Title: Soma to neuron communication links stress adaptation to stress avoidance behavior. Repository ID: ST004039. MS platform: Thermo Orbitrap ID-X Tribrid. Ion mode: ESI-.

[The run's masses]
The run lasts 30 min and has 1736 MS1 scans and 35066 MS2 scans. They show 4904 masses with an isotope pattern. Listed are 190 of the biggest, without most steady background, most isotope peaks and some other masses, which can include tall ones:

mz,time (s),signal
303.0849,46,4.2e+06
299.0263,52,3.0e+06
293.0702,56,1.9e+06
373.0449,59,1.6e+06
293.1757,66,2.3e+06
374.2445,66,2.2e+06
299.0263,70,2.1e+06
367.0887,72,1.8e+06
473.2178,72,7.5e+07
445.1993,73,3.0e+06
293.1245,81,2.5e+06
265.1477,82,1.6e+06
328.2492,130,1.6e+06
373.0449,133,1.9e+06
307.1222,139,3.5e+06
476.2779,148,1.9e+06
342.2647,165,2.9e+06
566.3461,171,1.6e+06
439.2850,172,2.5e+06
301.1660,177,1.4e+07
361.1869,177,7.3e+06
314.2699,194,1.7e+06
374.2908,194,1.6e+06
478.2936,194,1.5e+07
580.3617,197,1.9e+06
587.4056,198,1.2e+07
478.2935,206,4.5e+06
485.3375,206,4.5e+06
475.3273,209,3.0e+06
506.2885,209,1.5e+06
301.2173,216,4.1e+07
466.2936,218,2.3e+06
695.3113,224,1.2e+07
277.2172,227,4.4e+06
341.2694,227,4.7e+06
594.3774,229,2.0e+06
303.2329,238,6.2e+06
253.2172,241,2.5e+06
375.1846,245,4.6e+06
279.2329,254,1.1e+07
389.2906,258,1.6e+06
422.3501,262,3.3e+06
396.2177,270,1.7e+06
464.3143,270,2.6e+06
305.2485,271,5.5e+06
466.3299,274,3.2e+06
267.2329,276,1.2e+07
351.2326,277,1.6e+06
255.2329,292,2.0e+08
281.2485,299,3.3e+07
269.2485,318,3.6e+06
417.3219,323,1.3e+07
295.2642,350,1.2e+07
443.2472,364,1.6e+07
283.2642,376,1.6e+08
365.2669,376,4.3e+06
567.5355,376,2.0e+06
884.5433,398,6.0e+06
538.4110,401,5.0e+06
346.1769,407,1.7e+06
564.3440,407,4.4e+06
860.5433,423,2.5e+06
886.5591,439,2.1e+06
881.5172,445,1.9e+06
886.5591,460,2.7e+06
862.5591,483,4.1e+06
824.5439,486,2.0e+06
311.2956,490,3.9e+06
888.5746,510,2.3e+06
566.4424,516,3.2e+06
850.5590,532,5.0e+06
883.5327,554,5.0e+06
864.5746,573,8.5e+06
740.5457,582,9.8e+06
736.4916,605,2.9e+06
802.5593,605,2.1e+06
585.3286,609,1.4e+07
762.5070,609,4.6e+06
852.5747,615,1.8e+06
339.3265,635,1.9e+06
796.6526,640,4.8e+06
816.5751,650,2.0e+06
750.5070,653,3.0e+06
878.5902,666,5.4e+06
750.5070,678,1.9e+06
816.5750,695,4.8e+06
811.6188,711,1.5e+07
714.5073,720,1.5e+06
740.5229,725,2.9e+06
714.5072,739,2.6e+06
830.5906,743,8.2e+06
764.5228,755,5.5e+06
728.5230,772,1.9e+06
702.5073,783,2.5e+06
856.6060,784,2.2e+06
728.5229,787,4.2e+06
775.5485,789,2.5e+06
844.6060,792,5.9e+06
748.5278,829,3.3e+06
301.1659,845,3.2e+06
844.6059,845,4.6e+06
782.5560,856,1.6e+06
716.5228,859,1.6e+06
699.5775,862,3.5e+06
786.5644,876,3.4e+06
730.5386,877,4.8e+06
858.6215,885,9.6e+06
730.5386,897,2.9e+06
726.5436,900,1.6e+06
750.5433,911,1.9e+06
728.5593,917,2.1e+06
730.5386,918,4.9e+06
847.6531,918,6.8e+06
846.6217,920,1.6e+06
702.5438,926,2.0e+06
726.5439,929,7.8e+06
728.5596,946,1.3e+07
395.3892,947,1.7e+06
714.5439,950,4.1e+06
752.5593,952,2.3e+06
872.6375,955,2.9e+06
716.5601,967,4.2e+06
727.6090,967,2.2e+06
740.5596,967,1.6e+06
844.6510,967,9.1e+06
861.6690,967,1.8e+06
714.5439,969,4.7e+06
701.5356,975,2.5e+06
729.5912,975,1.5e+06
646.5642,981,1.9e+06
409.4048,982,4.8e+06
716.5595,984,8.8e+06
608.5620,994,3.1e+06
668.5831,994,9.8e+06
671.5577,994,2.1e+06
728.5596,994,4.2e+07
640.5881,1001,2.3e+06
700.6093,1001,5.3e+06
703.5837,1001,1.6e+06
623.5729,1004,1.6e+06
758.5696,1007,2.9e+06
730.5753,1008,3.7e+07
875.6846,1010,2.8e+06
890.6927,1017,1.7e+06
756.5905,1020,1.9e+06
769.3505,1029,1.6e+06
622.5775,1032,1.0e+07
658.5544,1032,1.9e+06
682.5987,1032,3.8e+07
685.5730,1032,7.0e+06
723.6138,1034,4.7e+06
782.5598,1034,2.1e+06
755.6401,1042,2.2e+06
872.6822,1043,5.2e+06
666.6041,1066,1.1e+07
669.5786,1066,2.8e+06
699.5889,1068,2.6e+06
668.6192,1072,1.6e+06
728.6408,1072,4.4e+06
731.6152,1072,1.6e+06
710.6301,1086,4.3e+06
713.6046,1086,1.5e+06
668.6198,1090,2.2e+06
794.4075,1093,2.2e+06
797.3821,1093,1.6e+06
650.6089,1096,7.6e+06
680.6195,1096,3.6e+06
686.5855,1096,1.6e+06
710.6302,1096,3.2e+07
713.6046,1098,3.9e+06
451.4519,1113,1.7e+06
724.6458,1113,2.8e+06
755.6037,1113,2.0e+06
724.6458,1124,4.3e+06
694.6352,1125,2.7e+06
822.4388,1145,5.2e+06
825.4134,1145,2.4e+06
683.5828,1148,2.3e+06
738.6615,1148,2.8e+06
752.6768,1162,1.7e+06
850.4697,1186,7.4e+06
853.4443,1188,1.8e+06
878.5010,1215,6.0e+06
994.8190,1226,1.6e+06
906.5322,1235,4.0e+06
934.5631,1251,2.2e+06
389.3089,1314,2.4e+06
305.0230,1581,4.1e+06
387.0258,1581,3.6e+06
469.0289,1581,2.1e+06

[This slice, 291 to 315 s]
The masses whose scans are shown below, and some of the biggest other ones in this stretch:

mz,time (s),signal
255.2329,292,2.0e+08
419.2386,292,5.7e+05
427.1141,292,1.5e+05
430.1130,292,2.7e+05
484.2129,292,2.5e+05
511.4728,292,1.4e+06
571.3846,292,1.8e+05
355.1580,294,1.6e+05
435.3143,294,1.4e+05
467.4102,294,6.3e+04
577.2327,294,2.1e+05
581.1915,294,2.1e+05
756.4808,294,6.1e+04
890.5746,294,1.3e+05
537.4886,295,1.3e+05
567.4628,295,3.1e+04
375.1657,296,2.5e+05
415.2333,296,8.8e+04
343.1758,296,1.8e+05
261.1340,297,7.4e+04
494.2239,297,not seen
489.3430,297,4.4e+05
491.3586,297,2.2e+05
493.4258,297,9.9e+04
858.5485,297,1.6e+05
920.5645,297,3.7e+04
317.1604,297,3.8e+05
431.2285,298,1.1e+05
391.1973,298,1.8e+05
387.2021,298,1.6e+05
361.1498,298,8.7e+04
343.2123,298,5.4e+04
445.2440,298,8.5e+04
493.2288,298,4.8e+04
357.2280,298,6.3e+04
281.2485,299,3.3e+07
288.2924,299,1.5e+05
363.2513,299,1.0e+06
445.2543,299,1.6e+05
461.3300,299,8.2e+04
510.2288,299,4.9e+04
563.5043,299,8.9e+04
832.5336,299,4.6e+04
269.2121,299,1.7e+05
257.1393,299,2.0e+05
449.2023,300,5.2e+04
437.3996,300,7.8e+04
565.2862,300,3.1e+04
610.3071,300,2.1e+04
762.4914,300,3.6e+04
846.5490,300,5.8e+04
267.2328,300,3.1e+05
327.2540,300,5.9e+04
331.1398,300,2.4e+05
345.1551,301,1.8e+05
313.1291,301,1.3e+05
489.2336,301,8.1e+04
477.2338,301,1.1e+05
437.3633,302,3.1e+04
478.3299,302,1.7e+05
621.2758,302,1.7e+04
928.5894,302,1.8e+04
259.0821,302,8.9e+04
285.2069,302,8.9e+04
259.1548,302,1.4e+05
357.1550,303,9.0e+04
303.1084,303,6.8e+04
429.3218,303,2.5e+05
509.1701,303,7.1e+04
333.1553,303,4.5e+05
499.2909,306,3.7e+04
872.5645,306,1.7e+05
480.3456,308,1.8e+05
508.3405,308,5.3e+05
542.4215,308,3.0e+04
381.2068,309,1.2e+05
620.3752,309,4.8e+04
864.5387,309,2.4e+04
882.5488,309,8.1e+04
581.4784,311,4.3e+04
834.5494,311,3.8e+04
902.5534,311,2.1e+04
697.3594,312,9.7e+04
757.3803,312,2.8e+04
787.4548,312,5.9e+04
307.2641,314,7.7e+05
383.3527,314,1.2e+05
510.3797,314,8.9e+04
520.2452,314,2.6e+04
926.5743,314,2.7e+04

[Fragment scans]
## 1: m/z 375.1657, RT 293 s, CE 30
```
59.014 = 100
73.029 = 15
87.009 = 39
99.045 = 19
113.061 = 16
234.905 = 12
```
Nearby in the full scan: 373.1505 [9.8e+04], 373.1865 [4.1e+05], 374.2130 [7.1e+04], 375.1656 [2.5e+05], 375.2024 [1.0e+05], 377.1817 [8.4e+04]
Ion formula probably C17H27O9-.
Annotated peaks:
  113.061: C6H9O2-
  99.045: C5H7O2-
  87.009: C3H3O3-
  73.029: C3H5O2-
  59.014: C2H3O2-

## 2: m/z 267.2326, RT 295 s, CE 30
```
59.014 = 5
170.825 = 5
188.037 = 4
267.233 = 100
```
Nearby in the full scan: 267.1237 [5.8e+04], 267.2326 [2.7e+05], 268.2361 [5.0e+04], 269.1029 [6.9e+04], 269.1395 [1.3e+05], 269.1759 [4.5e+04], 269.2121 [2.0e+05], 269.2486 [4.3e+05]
Ion formula probably C17H31O2-.

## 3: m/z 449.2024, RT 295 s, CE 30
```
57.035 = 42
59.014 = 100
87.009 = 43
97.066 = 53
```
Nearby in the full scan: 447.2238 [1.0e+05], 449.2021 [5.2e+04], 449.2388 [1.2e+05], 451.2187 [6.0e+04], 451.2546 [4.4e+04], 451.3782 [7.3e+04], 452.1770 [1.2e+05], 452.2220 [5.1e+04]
Ion formula probably C20H33O11-. A better scan would help confirm this. The spectrum may be mixed.
Annotated peaks:
  97.066: C6H9O-
  87.009: C3H3O3-
  59.014: C2H3O2-
  57.035: C3H5O-

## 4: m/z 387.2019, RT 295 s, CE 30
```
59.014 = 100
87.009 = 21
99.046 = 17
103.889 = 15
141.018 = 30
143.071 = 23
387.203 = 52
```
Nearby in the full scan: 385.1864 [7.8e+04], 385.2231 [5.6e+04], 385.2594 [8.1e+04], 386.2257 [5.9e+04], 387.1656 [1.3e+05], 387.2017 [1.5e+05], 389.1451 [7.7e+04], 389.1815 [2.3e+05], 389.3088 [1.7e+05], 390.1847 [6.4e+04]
Ion formula probably C19H31O8-.
Annotated peaks:
  387.203: precursor
  143.071: C7H11O3-
  99.046: C5H7O2-
  87.009: C3H3O3-
  59.014: C2H3O2-

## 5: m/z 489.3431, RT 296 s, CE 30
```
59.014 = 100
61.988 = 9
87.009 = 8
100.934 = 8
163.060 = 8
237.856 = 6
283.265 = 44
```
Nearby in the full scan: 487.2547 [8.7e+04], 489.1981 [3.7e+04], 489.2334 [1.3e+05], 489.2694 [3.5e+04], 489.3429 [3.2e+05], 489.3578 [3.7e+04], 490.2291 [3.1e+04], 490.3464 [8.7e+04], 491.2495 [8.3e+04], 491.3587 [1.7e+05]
Ion formula probably C26H49O8-. Another ion of the same compound would help confirm this.
Annotated peaks:
  283.265: C18H35O2-
  163.060: C6H11O5-
  87.009: C3H3O3-
  59.014: C2H3O2-

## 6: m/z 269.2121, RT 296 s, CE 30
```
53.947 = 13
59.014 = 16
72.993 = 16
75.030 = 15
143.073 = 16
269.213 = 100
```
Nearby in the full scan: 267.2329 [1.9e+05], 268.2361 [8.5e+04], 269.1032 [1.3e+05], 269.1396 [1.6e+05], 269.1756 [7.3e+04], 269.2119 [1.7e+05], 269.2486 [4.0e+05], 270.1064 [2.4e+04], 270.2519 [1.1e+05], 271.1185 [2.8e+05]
Ion formula probably C16H29O3-. The spectrum may be mixed.

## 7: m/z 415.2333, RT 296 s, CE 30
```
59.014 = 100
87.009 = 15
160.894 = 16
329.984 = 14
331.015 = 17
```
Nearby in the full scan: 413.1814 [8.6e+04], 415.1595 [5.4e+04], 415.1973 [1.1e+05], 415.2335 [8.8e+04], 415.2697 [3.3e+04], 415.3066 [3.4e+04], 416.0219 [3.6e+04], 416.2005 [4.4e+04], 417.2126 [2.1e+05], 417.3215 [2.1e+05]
Likely formula C20H34O6 ([M+HCOO]-, ion C21H35O8-). The spectrum may be mixed.
Annotated peaks:
  87.009: C3H3O3-
  59.014: C2H3O2-
Possible structures for C20H34O6 [M+HCOO]- (probability):
  Platenolide II, CCC1CC(C)C(O)C=CC=CCC(C)OC(=O)CC(O)C(OC)C1O, p=0.26
  none of these, p=0.74

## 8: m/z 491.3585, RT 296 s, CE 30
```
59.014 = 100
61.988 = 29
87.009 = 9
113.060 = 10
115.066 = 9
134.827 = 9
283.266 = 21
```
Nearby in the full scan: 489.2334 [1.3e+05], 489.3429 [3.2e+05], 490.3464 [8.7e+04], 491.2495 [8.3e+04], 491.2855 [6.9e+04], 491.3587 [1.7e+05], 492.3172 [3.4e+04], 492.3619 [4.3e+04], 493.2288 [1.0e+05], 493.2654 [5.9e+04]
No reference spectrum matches. Formula: undetermined.

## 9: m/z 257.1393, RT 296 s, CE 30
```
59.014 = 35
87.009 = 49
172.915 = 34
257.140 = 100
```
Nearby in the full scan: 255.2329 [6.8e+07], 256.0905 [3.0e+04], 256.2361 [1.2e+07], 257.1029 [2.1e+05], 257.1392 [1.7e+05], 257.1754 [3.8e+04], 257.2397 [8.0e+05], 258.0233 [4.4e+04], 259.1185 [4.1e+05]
Ion formula probably C13H21O5-. The spectrum may be mixed.
Annotated peaks:
  257.140: precursor
  87.009: C3H3O3-
  59.014: C2H3O2-

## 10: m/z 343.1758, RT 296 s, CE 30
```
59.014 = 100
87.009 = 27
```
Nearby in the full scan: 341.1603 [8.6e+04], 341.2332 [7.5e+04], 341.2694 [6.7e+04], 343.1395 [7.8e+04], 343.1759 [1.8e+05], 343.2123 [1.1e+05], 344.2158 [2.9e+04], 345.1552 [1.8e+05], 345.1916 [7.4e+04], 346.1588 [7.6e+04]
Composition C17H27O7-; not identified further.
Annotated peaks:
  87.009: C3H3O3-
  59.014: C2H3O2-

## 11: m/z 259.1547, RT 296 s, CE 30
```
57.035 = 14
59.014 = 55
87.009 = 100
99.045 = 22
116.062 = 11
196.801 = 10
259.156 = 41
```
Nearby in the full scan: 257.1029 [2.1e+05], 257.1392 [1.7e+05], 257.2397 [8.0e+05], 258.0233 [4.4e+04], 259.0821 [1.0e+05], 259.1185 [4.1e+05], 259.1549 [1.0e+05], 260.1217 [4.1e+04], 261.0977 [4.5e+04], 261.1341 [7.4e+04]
Composition C13H23O5-; not identified further.
Annotated peaks:
  259.156: precursor
  116.062: C9H8-•
  99.045: C5H7O2-
  87.009: C3H3O3-
  59.014: C2H3O2-
  57.035: C3H5O-

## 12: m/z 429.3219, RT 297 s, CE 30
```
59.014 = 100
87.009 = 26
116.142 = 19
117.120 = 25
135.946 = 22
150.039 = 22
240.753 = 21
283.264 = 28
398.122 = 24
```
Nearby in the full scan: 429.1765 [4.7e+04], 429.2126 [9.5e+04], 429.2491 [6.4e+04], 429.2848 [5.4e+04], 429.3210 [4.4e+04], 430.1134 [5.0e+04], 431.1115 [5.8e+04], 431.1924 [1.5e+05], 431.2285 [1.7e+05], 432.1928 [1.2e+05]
[M-H]- of C24H46O6; a weak lead is Sorbitan stearate, CCCCCCCCCCCCCCCCCC(=O)OCC(O)C1OCC(O)C1O or something close to it. The spectrum may be mixed.
Annotated peaks:
  283.264: C18H35O2-
  87.009: C3H3O3-
  59.014: C2H3O2-

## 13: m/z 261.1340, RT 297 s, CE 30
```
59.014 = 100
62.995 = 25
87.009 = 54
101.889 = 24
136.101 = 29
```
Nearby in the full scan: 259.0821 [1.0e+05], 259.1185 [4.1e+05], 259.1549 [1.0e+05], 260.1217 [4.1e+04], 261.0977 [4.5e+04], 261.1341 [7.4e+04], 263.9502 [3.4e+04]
Composition C12H21O6-; not identified further.
Annotated peaks:
  87.009: C3H3O3-
  59.014: C2H3O2-

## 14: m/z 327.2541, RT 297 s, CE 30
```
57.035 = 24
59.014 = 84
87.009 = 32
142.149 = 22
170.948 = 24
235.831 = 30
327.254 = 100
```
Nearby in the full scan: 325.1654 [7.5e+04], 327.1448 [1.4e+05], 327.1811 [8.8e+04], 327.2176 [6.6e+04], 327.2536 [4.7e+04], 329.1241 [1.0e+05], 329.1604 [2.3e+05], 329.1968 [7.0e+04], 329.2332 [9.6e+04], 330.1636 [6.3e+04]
Ion formula probably C19H35O4-. The spectrum may be mixed.
Annotated peaks:
  327.254: precursor
  87.009: C3H3O3-
  59.014: C2H3O2-
  57.035: C3H5O-

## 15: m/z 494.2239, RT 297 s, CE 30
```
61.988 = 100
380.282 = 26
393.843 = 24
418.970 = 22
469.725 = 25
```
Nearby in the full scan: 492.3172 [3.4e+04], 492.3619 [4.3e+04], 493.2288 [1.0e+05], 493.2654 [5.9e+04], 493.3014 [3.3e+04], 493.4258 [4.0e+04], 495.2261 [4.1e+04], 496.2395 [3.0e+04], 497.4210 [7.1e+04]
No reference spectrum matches. Candidate ion formulas, none certain: C21H36NO12- 0.14.

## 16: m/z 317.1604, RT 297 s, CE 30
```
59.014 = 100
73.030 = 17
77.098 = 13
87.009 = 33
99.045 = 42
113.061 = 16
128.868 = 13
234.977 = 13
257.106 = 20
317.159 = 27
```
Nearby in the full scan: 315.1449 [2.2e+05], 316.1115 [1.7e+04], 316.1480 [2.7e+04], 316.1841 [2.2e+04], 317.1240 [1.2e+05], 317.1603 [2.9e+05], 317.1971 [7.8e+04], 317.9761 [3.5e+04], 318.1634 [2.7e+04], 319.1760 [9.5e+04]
Ion formula probably C15H25O7-.
Annotated peaks:
  317.159: precursor
  113.061: C6H9O2-
  99.045: C5H7O2-
  87.009: C3H3O3-
  73.030: C3H5O2-
  59.014: C2H3O2-

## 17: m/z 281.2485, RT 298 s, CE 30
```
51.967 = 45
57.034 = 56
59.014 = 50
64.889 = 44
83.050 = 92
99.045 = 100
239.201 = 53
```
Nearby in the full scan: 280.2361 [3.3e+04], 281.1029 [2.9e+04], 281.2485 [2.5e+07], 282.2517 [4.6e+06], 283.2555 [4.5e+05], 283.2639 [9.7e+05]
Composition C18H33O2-; not identified further. May be an in-source fragment.
Annotated peaks:
  239.201: C15H27O2- (loss of C3H6)
  99.045: C5H7O2-
  83.050: C5H7O-
  59.014: C2H3O2-
  57.034: C3H5O-

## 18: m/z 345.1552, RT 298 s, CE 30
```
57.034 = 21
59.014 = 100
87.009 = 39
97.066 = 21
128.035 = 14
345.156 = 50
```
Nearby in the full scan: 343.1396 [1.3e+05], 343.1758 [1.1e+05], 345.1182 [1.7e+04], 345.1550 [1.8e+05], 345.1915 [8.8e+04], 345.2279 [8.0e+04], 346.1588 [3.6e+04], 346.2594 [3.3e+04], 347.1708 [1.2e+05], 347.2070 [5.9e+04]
Ion formula probably C16H25O8-. The spectrum may be mixed.
Annotated peaks:
  345.156: precursor
  97.066: C6H9O-
  87.009: C3H3O3-
  59.014: C2H3O2-
  57.034: C3H5O-

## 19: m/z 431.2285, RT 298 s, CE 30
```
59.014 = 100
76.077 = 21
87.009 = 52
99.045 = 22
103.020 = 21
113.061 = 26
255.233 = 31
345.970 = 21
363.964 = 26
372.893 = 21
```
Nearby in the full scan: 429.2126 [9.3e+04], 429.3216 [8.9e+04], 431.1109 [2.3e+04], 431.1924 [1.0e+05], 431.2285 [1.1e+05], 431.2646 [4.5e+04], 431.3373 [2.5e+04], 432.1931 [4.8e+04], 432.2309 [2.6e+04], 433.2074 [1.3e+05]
Composition C21H35O9-; not identified further. A better scan would help confirm this. The spectrum may be mixed.
Annotated peaks:
  255.233: C16H31O2-
  113.061: C6H9O2-
  99.045: C5H7O2-
  87.009: C3H3O3-
  59.014: C2H3O2-

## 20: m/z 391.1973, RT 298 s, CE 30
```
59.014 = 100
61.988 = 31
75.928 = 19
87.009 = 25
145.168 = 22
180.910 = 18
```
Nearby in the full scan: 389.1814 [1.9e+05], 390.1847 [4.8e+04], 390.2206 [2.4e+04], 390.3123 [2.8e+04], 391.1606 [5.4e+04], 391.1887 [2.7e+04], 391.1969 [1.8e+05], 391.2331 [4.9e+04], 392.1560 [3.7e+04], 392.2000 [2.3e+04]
Ion formula probably C18H31O9-. A better scan would help confirm this.
Annotated peaks:
  87.009: C3H3O3-
  59.014: C2H3O2-

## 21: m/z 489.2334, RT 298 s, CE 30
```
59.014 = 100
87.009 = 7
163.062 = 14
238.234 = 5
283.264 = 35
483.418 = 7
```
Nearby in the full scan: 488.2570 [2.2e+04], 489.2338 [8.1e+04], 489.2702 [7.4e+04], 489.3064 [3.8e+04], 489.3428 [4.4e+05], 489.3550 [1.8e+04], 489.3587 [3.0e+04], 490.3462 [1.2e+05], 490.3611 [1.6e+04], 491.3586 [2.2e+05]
Ion formula probably C23H37O11-. Another ion of the same compound would help confirm this. The spectrum may be mixed.
Annotated peaks:
  163.062: C6H11O5-
  87.009: C3H3O3-
  59.014: C2H3O2-

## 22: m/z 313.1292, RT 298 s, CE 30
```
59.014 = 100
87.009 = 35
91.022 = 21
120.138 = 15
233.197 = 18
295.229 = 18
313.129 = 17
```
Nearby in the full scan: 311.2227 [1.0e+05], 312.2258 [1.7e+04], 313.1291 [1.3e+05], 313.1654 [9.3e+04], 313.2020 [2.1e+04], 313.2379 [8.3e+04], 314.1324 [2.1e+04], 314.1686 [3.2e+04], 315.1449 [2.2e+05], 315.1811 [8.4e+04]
Ion formula probably C15H21O7-. A better scan would help confirm this. The spectrum may be mixed.
Annotated peaks:
  313.129: precursor
  87.009: C3H3O3-
  59.014: C2H3O2-

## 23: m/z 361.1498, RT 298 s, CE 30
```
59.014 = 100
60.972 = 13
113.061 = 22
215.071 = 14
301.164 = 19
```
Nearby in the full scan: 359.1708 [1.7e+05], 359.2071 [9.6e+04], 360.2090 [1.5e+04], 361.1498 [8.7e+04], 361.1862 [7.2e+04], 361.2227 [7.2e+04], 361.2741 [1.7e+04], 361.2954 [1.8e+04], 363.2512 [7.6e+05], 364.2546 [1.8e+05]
Ion formula probably C16H25O9-. The spectrum may be mixed.
Annotated peaks:
  215.071: C13H11O3-
  113.061: C6H9O2-
  59.014: C2H3O2-

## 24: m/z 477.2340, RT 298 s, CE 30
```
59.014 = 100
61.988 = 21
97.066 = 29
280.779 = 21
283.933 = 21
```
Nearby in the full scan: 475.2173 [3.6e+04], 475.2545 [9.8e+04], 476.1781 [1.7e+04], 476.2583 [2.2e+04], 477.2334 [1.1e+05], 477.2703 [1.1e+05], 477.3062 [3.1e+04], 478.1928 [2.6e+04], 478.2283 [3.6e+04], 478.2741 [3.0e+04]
Ion formula probably C22H37O11-. The spectrum may be mixed.
Annotated peaks:
  97.066: C6H9O-
  59.014: C2H3O2-

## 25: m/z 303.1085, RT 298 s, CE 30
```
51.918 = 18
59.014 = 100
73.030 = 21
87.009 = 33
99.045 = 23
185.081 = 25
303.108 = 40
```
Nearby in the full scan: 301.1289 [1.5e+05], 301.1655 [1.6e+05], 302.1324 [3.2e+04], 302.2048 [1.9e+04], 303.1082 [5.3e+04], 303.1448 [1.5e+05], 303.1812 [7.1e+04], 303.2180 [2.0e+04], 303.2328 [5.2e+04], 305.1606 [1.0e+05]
Composition C13H19O8-; not identified further. A better scan would help confirm this. The spectrum may be mixed.
Annotated peaks:
  303.108: precursor
  185.081: C9H13O4-
  99.045: C5H7O2-
  87.009: C3H3O3-
  73.030: C3H5O2-
  59.014: C2H3O2-

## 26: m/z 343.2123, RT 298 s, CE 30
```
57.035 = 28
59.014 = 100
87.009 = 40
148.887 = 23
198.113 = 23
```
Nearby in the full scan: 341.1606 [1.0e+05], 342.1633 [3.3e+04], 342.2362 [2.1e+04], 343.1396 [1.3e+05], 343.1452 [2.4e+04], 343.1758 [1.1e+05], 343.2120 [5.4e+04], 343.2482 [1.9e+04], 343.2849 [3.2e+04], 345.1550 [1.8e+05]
Composition C18H31O6-; not identified further.
Annotated peaks:
  87.009: C3H3O3-
  59.014: C2H3O2-
  57.035: C3H5O-

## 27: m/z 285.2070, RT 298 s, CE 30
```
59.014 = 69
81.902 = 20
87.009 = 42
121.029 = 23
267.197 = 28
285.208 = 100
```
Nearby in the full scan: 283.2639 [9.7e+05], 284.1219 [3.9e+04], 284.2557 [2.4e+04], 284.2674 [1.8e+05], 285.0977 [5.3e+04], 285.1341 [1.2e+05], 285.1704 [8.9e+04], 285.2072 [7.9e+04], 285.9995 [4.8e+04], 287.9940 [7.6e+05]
Composition C16H29O4-; not identified further.
Annotated peaks:
  285.208: precursor
  267.197: C16H27O3- (loss of H2O)
  121.029: C7H5O2-
  87.009: C3H3O3-
  59.014: C2H3O2-

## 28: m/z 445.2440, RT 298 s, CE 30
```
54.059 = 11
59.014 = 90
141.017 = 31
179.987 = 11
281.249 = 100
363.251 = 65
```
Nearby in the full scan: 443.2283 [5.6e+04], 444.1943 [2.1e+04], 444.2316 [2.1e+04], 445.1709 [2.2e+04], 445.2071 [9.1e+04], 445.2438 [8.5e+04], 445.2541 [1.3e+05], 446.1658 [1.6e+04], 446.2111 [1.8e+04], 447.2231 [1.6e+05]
Ion formula probably C22H37O9-. Another ion of the same compound would help confirm this. The spectrum may be mixed.
Annotated peaks:
  281.249: C18H33O2-
  59.014: C2H3O2-

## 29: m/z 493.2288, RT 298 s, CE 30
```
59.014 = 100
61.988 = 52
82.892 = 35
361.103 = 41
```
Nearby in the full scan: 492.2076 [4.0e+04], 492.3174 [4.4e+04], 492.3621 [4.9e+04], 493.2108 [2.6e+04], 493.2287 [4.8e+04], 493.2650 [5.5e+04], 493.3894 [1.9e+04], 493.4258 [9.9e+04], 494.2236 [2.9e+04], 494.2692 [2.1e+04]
Ion formula probably C22H37O12-. Another ion of the same compound would help confirm this. The spectrum may be mixed.

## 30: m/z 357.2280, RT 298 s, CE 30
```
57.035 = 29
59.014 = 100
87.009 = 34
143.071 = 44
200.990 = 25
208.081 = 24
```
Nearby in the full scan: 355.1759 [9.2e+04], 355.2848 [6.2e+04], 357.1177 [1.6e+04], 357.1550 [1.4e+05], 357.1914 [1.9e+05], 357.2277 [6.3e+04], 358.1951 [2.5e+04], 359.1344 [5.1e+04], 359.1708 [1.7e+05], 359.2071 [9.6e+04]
Ion formula probably C19H33O6-. The spectrum may be mixed.
Annotated peaks:
  143.071: C7H11O3-
  87.009: C3H3O3-
  59.014: C2H3O2-
  57.035: C3H5O-

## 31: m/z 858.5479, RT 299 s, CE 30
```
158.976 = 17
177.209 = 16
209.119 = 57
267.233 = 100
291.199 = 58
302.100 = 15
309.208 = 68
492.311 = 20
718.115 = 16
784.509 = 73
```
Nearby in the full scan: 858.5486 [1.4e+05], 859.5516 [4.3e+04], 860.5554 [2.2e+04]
Ion formula probably C45H81NO12P-. Likely class: Glycerophospholipids.
Annotated peaks:
  309.208: C18H29O4-
  302.100: C9H21NO8P-
  291.199: C21H25N-•
  267.233: C17H31O2-
  209.119: C12H17O3-

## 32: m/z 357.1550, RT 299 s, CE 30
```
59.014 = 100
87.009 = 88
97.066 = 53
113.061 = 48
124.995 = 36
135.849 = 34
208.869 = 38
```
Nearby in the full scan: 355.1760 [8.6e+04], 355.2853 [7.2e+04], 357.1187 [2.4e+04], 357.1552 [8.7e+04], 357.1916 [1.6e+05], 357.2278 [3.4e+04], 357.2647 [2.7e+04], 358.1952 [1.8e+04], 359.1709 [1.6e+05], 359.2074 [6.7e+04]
Composition C17H25O8-; not identified further.
Annotated peaks:
  113.061: C6H9O2-
  97.066: C6H9O-
  87.009: C3H3O3-
  59.014: C2H3O2-

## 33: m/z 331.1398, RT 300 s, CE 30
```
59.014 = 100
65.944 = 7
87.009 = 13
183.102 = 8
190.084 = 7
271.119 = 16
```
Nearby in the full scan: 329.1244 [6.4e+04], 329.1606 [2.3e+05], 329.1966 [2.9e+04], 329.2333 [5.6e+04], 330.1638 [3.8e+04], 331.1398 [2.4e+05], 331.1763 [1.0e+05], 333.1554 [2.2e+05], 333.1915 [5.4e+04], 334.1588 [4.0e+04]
Composition C15H23O8-; not identified further.
Annotated peaks:
  271.119: C13H19O6- (loss of C2H4O2)
  183.102: C10H15O3-
  87.009: C3H3O3-
  59.014: C2H3O2-

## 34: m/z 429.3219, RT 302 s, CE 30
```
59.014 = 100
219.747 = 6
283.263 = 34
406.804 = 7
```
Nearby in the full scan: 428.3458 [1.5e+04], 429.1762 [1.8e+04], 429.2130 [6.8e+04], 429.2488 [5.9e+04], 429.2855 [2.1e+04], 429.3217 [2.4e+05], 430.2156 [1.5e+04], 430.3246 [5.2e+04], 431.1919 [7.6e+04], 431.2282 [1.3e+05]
Composition C24H45O6-; not identified further.
Annotated peaks:
  59.014: C2H3O2-

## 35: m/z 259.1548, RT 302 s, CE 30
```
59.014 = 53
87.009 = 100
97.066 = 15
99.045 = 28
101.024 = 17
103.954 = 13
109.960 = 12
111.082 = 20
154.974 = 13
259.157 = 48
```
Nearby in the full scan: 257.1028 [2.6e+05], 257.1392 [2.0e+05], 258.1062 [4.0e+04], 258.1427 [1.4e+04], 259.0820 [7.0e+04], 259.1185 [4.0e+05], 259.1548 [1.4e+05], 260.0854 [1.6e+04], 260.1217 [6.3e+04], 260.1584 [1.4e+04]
Composition C13H23O5-; not identified further.
Annotated peaks:
  259.157: precursor
  111.082: C7H11O-
  101.024: C4H5O3-
  99.045: C5H7O2-
  97.066: C6H9O-
  87.009: C3H3O3-
  59.014: C2H3O2-

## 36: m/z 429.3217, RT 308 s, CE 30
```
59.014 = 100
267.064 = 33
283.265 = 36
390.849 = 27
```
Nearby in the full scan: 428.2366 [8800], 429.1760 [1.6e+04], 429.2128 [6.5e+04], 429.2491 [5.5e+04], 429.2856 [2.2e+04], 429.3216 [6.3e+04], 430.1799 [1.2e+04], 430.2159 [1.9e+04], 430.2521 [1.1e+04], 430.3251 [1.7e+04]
Composition C24H45O6-; not identified further.
Annotated peaks:
  283.265: C18H35O2-
  59.014: C2H3O2-

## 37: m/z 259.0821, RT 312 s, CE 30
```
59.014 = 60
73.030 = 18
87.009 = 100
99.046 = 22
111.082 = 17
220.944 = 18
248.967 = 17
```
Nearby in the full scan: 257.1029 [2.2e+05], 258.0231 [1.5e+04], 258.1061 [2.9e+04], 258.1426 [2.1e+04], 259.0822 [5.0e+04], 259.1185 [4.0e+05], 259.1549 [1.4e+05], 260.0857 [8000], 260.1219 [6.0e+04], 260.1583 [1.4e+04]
Composition C11H15O7-; not identified further.
Annotated peaks:
  111.082: C7H11O-
  99.046: C5H7O2-
  87.009: C3H3O3-
  73.030: C3H5O2-
  59.014: C2H3O2-

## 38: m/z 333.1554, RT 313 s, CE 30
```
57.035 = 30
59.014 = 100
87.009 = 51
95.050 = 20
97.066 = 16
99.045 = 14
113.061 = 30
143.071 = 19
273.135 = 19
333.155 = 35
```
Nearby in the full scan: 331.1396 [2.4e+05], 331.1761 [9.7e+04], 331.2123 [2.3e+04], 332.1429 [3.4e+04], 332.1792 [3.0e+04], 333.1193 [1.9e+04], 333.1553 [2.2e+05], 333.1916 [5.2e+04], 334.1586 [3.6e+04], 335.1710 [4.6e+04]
Composition C15H25O8-; not identified further.
Annotated peaks:
  333.155: precursor
  273.135: C13H21O6- (loss of C2H4O2)
  143.071: C7H11O3-
  113.061: C6H9O2-
  99.045: C5H7O2-
  97.066: C6H9O-
  95.050: C6H7O-
  87.009: C3H3O3-
  59.014: C2H3O2-
  57.035: C3H5O-

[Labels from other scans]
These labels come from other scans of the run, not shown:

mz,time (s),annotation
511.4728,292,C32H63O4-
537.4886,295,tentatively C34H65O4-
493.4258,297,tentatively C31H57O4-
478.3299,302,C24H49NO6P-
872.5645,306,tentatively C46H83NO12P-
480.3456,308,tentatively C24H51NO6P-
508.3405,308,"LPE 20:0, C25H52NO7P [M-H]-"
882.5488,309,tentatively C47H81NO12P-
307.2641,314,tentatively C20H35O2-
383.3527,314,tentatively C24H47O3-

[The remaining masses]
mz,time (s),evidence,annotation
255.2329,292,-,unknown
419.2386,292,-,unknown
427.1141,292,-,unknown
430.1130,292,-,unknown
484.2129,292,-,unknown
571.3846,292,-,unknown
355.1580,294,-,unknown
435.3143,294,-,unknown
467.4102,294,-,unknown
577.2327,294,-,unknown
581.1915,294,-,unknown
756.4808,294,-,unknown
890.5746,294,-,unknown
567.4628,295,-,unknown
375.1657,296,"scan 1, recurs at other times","tentatively C17H27O9- (perhaps background, or a peak's tail)"
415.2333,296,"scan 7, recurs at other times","probably C20H34O6 [M+HCOO]- (the spectrum may be mixed) (perhaps background, or a peak's tail)"
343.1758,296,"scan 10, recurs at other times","C17H27O7- (perhaps background, or a peak's tail)"
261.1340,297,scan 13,C12H21O6-
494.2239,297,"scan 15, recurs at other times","unknown (perhaps background, or a peak's tail)"
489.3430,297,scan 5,tentatively C26H49O8-
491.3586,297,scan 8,unknown
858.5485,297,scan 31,tentatively C45H81NO12P-
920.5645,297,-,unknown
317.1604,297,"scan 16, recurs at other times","tentatively C15H25O7- (perhaps background, or a peak's tail)"
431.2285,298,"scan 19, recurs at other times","probably C21H35O9- (the spectrum may be mixed) (perhaps background, or a peak's tail)"
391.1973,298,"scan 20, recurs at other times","tentatively C18H31O9- (perhaps background, or a peak's tail)"
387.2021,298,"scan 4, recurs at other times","tentatively C19H31O8- (perhaps background, or a peak's tail)"
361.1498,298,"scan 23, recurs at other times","tentatively C16H25O9- (the spectrum may be mixed) (perhaps background, or a peak's tail)"
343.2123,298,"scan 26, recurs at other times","C18H31O6- (perhaps background, or a peak's tail)"
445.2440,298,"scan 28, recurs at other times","tentatively C22H37O9- (the spectrum may be mixed) (perhaps background, or a peak's tail)"
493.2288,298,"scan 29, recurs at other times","tentatively C22H37O12- (the spectrum may be mixed) (perhaps background, or a peak's tail)"
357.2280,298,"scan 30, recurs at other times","tentatively C19H33O6- (the spectrum may be mixed) (perhaps background, or a peak's tail)"
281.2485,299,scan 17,"C18H33O2-, which with 363.2513 and 563.5043 fits [M-H]- of C18H34O2"
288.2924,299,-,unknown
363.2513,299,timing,probably [M-H+CH3COONa]- of the molecule that gives 281.2485 (C18H34O2)
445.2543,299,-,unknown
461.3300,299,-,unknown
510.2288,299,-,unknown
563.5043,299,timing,probably [2M-H]- of the molecule that gives 281.2485 (C18H34O2)
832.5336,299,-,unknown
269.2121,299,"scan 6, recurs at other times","tentatively C16H29O3- (the spectrum may be mixed) (perhaps background, or a peak's tail)"
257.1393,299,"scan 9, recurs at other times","tentatively C13H21O5- (the spectrum may be mixed) (perhaps background, or a peak's tail)"
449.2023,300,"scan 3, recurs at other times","tentatively C20H33O11- (the spectrum may be mixed) (perhaps background, or a peak's tail)"
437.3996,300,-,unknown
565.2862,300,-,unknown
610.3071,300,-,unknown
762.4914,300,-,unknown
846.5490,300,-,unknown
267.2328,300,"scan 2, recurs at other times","tentatively C17H31O2- (perhaps background, or a peak's tail)"
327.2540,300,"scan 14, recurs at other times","tentatively C19H35O4- (the spectrum may be mixed) (perhaps background, or a peak's tail)"
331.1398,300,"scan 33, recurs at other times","C15H23O8- (perhaps background, or a peak's tail)"
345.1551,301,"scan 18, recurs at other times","tentatively C16H25O8- (the spectrum may be mixed) (perhaps background, or a peak's tail)"
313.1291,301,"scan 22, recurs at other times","tentatively C15H21O7- (the spectrum may be mixed) (perhaps background, or a peak's tail)"
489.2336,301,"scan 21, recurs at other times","tentatively C23H37O11- (the spectrum may be mixed) (perhaps background, or a peak's tail)"
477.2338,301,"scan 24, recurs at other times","tentatively C22H37O11- (the spectrum may be mixed) (perhaps background, or a peak's tail)"
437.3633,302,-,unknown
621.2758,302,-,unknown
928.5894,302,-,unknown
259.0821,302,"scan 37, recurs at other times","C11H15O7- (perhaps background, or a peak's tail)"
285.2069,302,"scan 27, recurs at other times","C16H29O4- (perhaps background, or a peak's tail)"
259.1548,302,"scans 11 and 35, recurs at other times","C13H23O5- (perhaps background, or a peak's tail)"
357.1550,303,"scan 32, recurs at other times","C17H25O8- (perhaps background, or a peak's tail)"
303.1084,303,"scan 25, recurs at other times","probably C13H19O8- (the spectrum may be mixed) (perhaps background, or a peak's tail)"
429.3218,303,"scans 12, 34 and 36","tentatively Sorbitan stearate or an isomer, C24H46O6 [M-H]- (the spectrum may be mixed), usually a lab contaminant"
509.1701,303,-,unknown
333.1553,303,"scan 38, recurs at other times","C15H25O8- (perhaps background, or a peak's tail)"
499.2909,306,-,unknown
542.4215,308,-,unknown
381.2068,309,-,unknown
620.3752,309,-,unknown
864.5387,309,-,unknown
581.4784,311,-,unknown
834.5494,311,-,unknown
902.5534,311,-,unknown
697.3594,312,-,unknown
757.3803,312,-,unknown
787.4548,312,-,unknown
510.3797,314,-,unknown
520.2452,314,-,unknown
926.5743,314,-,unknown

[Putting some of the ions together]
- At 299 s, 3 masses probably come from one molecule, C18H34O2: 281.2485 [M-H]-, 363.2513 [M-H+CH3COONa]- and 563.5043 [2M-H]-.